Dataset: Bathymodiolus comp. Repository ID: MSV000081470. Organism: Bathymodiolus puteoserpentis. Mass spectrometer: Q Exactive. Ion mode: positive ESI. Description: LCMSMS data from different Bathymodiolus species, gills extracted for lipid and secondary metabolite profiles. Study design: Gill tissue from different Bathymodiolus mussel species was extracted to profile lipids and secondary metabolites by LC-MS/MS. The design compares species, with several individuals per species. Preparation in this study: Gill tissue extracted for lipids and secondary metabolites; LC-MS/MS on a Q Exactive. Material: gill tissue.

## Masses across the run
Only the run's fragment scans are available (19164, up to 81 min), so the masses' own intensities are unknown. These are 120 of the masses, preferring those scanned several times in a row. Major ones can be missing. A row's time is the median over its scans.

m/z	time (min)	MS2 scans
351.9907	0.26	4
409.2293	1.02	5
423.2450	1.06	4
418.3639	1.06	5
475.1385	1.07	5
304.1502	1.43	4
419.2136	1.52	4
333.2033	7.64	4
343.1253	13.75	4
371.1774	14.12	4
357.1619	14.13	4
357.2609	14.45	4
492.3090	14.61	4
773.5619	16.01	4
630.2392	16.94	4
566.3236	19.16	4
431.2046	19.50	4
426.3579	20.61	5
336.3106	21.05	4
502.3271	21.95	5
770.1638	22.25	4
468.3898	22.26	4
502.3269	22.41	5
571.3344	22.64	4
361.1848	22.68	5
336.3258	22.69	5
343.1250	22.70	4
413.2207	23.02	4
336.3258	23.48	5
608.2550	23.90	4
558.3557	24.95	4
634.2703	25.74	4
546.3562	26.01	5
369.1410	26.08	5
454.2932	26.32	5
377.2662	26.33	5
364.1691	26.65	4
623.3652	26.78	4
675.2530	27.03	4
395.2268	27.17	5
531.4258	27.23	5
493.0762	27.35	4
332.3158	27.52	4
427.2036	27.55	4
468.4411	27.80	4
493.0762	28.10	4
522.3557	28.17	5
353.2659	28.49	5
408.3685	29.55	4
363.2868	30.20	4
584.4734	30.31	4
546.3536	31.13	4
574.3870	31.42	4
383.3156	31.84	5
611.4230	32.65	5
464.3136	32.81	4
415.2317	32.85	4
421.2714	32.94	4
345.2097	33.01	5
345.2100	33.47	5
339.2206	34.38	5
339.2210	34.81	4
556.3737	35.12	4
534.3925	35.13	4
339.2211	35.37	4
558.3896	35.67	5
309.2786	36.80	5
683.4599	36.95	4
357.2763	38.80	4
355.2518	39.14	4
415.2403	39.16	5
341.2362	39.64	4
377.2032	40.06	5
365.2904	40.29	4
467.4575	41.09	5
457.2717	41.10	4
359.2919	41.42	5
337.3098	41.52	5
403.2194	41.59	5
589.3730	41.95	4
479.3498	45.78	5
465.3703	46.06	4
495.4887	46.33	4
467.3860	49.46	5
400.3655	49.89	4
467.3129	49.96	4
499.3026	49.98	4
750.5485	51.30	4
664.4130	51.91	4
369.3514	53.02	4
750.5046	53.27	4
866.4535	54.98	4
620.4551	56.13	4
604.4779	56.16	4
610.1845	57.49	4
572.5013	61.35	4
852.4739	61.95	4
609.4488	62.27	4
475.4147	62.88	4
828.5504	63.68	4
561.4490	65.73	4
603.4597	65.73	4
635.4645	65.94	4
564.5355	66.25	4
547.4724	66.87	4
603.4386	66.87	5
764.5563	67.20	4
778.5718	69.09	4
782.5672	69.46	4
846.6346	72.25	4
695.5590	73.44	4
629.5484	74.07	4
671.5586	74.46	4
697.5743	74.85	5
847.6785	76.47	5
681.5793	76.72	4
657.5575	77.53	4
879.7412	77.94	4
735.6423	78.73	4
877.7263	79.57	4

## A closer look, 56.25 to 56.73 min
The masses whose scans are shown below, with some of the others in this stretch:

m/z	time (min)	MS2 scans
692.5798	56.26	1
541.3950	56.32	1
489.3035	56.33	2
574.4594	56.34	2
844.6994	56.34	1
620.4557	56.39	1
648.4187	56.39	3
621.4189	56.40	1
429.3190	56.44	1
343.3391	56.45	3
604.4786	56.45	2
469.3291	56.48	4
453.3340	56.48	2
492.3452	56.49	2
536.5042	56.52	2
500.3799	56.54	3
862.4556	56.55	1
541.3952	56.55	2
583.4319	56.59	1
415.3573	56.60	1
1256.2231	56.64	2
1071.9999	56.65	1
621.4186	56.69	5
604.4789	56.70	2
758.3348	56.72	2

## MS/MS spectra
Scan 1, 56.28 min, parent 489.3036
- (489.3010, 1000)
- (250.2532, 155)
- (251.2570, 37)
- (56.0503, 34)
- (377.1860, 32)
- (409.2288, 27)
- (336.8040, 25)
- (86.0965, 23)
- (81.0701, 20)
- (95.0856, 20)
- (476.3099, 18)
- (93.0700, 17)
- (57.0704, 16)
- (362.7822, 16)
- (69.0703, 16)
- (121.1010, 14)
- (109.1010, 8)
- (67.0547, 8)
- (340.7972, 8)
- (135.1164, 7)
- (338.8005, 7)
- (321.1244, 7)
Small ions: 121.1010 C9H13+, 109.1010 C8H13+, 95.0856 C7H11+, 93.0700 C7H9+, 86.0965 C5H12N+, 81.0701 C6H9+, 69.0703 C5H9+, 67.0547 C5H7+, 57.0704 C4H9+, 56.0503 C3H6N+.

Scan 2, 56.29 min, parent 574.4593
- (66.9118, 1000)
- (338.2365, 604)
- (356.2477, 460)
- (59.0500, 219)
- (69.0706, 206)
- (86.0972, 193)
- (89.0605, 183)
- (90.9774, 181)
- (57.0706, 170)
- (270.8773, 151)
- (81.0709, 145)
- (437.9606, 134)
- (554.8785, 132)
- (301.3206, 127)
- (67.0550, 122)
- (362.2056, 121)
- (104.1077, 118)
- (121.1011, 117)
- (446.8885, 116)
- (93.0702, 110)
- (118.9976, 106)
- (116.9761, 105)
The ion is C34H65KNO3+. Another ion of the same compound would help confirm this.

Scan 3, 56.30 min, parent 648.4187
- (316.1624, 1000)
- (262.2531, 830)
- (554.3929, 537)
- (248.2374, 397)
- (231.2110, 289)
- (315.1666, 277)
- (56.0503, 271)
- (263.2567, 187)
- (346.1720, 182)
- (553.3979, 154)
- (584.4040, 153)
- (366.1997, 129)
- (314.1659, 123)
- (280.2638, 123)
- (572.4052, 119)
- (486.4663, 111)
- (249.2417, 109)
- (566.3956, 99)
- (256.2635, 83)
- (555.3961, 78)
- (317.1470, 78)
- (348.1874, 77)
Precursor loses CH2O2 + H2O to 584.4040.

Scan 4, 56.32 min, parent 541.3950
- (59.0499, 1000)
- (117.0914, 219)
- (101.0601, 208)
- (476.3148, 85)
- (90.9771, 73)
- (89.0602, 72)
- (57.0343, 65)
Likely PPG (9), CC(O)COC(C)COC(C)COC(C)COC(C)COC(C)COC(C)COC(C)COC(C)CO (C27H56O10, [M+H]+). Estimated probability 0.71. Likely class: Organooxygen compounds.
Ranked candidates for C27H56O10 [M+H]+: PPG (9), CC(O)COC(C)COC(C)COC(C)COC(C)COC(C)COC(C)COC(C)COC(C)CO: 71%; none of these: 29%
Peaks: 117.0914 = C6H13O2+; 101.0601 = C5H9O2+; 89.0602 = C4H9O2+; 59.0499 = C3H7O+; 57.0343 = C3H5O+

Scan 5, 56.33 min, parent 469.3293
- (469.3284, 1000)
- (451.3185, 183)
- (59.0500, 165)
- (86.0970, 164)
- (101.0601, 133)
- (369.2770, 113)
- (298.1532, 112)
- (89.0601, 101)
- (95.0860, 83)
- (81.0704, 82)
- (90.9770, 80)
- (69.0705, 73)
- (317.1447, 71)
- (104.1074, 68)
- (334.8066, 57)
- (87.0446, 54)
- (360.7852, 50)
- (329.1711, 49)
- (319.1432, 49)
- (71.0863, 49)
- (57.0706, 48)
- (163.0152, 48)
Small ions: 104.1074 C5H14NO+, 101.0601 C5H9O2+, 95.0860 C7H11+, 89.0601 C4H9O2+, 87.0446 C4H7O2+, 86.0970 C5H12N+, 81.0704 C6H9+, 71.0863 C5H11+, 69.0705 C5H9+, 57.0706 C4H9+. Commonly read as 104.1074 (choline), 89.0601 (polyethylene glycol unit), 86.0970 (leucine or isoleucine immonium), though other structures fit.

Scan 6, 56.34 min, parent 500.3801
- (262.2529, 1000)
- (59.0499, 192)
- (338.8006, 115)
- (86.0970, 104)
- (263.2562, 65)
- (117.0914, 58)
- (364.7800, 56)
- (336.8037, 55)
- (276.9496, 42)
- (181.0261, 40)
Tentative composition C24H54NO9+. Estimated probability 0.79.
Peaks: 262.2529 = C18H32N+; 117.0914 = C6H13O2+; 59.0499 = C3H7O+

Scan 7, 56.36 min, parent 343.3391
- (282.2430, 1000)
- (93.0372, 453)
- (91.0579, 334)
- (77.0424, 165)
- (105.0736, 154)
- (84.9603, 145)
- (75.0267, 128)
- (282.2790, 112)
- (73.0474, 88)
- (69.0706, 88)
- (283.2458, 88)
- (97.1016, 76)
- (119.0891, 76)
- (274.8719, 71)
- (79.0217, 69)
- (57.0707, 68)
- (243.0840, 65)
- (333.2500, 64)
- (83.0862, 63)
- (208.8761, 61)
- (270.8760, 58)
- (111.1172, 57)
Small ions: 111.1172 C8H15+, 97.1016 C7H13+, 83.0862 C6H11+, 69.0706 C5H9+, 57.0707 C4H9+.

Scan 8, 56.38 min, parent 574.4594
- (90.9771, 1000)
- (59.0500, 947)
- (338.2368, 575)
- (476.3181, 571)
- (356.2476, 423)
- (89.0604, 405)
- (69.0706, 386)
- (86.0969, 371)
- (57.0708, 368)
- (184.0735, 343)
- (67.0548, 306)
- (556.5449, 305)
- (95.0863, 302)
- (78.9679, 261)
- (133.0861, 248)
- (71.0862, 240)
Small ions: 133.0861 C6H13O3+, 95.0863 C7H11+, 89.0604 C4H9O2+, 86.0969 C5H12N+, 71.0862 C5H11+, 69.0706 C5H9+, 67.0548 C5H7+. Commonly read as 133.0861 (polyethylene glycol unit), 89.0604 (polyethylene glycol unit), though other structures fit.

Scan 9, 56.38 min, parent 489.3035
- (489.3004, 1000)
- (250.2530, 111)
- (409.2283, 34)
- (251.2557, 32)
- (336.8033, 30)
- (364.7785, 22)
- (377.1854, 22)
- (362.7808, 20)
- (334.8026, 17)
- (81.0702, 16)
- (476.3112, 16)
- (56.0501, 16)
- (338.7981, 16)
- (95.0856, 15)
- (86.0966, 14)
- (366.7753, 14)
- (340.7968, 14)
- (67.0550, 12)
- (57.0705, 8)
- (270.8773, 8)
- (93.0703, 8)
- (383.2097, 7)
Small ions: 95.0856 C7H11+, 93.0703 C7H9+, 86.0966 C5H12N+, 81.0702 C6H9+, 67.0550 C5H7+, 57.0705 C4H9+, 56.0501 C3H6N+.

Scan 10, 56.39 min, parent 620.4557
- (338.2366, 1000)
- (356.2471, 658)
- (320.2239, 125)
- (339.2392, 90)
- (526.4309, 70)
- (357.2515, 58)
Tentative composition C33H65NO7P+. The selected precursor is its M+2 isotope peak.

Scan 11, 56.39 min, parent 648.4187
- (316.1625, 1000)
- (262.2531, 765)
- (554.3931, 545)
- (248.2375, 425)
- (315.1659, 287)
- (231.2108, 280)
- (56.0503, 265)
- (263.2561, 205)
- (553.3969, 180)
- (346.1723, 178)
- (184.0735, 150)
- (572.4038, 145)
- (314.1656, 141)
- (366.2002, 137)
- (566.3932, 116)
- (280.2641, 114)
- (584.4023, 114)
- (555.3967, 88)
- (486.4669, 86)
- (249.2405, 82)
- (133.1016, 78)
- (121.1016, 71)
Small ions: 133.1016 C10H13+, 121.1016 C9H13+.

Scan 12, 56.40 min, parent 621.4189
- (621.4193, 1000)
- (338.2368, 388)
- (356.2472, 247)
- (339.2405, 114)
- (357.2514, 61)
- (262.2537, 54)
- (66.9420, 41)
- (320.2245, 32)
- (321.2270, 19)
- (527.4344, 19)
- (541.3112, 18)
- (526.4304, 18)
Tentative composition C30H62NaO11+. Another ion of the same compound would help confirm this.

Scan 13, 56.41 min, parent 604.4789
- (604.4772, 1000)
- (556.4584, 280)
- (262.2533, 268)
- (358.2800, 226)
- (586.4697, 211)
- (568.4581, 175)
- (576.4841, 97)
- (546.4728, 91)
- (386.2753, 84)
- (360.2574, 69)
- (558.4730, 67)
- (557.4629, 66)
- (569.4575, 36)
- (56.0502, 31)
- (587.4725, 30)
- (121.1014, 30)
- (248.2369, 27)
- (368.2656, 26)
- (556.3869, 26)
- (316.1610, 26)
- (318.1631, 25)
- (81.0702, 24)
Precursor loses H2O to 586.4697, 2 H2O to 568.4581. Small ions: 121.1014 C9H13+, 81.0702 C6H9+, 56.0502 C3H6N+.

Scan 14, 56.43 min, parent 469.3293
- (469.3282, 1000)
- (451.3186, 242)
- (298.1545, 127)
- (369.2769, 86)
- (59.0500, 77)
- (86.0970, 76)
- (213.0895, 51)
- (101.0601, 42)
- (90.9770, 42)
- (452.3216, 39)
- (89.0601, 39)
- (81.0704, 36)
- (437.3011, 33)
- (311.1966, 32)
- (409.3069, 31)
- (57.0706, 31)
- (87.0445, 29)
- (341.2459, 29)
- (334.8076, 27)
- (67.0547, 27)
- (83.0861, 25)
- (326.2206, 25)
Small ions: 101.0601 C5H9O2+, 89.0601 C4H9O2+, 87.0445 C4H7O2+, 86.0970 C5H12N+, 83.0861 C6H11+, 81.0704 C6H9+, 67.0547 C5H7+, 59.0500 C3H7O+, 57.0706 C4H9+. Commonly read as 89.0601 (polyethylene glycol unit), 86.0970 (leucine or isoleucine immonium), though other structures fit.

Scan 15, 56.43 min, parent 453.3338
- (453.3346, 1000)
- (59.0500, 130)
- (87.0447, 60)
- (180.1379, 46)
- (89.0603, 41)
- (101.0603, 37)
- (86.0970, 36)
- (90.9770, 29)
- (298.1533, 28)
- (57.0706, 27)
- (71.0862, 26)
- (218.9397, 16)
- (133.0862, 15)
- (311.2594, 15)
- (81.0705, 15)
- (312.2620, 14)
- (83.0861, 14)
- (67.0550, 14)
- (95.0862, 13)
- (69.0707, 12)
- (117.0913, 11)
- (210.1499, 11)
Small ions: 133.0862 C6H13O3+, 117.0913 C6H13O2+, 101.0603 C5H9O2+, 95.0862 C7H11+, 89.0603 C4H9O2+, 87.0447 C4H7O2+, 86.0970 C5H12N+, 83.0861 C6H11+, 81.0705 C6H9+, 71.0862 C5H11+, 69.0707 C5H9+, 67.0550 C5H7+, 59.0500 C3H7O+, 57.0706 C4H9+. Commonly read as 89.0603 (polyethylene glycol unit), 86.0970 (leucine or isoleucine immonium), though other structures fit.

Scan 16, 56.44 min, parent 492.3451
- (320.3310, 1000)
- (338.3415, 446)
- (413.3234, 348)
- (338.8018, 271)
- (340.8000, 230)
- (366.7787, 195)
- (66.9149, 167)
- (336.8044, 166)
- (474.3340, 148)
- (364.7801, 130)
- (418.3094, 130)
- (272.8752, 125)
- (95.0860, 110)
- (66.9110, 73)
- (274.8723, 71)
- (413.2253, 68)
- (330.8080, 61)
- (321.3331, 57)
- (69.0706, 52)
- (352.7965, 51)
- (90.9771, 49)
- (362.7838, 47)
Small ions: 95.0860 C7H11+, 69.0706 C5H9+.

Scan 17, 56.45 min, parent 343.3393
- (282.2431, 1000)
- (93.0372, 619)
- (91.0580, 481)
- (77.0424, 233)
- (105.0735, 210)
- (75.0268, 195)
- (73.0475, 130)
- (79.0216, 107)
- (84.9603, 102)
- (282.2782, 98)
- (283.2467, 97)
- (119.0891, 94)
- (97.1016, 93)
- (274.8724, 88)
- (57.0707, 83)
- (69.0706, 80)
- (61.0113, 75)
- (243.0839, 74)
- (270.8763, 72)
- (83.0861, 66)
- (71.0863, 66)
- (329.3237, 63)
Small ions: 97.1016 C7H13+, 83.0861 C6H11+, 71.0863 C5H11+, 69.0706 C5H9+.

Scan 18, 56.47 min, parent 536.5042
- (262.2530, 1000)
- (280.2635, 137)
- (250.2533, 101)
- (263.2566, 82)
A weak lead: Cer 34:2;O2, C34H65NO3, [M+H]+. Estimated probability 0.54.
Peaks: 280.2635 = C18H34NO+; 262.2530 = C18H32N+; 250.2533 = C17H32N+

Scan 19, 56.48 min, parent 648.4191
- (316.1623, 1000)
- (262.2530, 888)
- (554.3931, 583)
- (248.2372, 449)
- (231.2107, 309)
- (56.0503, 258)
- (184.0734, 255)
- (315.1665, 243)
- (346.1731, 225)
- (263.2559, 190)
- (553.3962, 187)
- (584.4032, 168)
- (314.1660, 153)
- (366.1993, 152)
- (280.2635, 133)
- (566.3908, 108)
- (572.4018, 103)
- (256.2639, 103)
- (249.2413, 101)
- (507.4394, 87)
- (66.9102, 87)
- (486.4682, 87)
Unknown.

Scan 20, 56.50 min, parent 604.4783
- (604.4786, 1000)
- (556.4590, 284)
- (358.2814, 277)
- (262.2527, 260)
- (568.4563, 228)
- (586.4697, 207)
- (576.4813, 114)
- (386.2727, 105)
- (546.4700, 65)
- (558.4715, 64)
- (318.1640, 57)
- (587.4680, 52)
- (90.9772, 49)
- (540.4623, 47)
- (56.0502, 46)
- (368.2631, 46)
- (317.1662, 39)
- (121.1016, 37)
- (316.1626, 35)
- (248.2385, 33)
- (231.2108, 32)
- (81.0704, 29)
Precursor loses H2O to 586.4697. Small ions: 121.1016 C9H13+, 81.0704 C6H9+, 56.0502 C3H6N+.

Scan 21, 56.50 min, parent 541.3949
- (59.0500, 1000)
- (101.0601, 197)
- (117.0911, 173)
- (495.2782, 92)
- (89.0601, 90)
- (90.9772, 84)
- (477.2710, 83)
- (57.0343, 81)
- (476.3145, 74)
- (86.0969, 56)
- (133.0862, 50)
Likely PPG (9), CC(O)COC(C)COC(C)COC(C)COC(C)COC(C)COC(C)COC(C)COC(C)CO (C27H56O10, [M+H]+). Estimated probability 0.70. Likely class: Organooxygen compounds.
Ranked candidates for C27H56O10 [M+H]+: PPG (9), CC(O)COC(C)COC(C)COC(C)COC(C)COC(C)COC(C)COC(C)COC(C)CO: 70%; none of these: 30%
Peaks: 133.0862 = C6H13O3+; 117.0911 = C6H13O2+; 101.0601 = C5H9O2+; 89.0601 = C4H9O2+; 59.0500 = C3H7O+; 57.0343 = C3H5O+

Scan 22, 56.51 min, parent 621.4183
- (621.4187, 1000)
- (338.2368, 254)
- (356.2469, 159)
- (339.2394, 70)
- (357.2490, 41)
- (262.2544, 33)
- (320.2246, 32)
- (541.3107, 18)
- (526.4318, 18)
Tentative composition C30H62NaO11+. Another ion of the same compound would help confirm this.

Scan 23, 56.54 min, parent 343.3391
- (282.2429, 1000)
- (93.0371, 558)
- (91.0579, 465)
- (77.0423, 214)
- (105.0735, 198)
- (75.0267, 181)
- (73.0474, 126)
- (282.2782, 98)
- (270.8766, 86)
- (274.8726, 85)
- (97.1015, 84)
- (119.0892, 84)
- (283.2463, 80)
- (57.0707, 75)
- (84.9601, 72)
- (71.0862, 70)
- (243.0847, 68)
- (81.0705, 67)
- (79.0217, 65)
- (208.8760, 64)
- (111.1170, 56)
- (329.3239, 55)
Small ions: 111.1170 C8H15+, 97.1015 C7H13+, 81.0705 C6H9+, 71.0862 C5H11+.

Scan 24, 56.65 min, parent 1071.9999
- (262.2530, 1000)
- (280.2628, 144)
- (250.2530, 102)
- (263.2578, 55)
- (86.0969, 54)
Likely the lipid Cer 34:2;O2 (C34H65NO3, [2M+H]+). Another ion of the same compound would help confirm this. Estimated probability 0.85.
Peaks: 262.2530 = C18H32N+; 250.2530 = C17H32N+; 86.0969 = C5H12N+

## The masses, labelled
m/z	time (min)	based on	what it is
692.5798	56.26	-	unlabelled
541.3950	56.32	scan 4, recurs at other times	likely PPG (9), C27H56O10 [M+H]+, usually a lab contaminant (perhaps background, or a peak's tail)
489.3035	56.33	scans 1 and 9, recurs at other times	unlabelled (perhaps background, or a peak's tail)
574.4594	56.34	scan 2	probably C34H65KNO3+
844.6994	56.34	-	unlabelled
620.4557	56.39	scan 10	perhaps an isotope peak of C33H65NO7P+
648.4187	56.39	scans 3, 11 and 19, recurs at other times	unlabelled (perhaps background, or a peak's tail)
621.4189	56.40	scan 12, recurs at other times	tentatively C30H62NaO11+ (perhaps background, or a peak's tail)
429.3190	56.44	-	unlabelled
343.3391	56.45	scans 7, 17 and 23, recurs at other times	unlabelled (perhaps background, or a peak's tail)
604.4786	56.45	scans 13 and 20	unlabelled
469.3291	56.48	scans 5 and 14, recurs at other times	unlabelled (perhaps background, or a peak's tail)
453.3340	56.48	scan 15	unlabelled
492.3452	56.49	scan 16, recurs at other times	unlabelled (perhaps background, or a peak's tail)
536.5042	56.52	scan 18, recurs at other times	tentatively Cer 34:2;O2, C34H65NO3 [M+H]+ (perhaps background, or a peak's tail)
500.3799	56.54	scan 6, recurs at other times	tentatively C24H54NO9+ (perhaps background, or a peak's tail)
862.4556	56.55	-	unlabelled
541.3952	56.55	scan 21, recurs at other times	likely PPG (9), C27H56O10 [M+H]+, usually a lab contaminant (perhaps background, or a peak's tail)
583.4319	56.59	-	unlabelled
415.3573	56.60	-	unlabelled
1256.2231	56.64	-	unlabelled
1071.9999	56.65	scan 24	likely Cer 34:2;O2, C34H65NO3 [2M+H]+
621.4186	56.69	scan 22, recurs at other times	tentatively C30H62NaO11+ (perhaps background, or a peak's tail)
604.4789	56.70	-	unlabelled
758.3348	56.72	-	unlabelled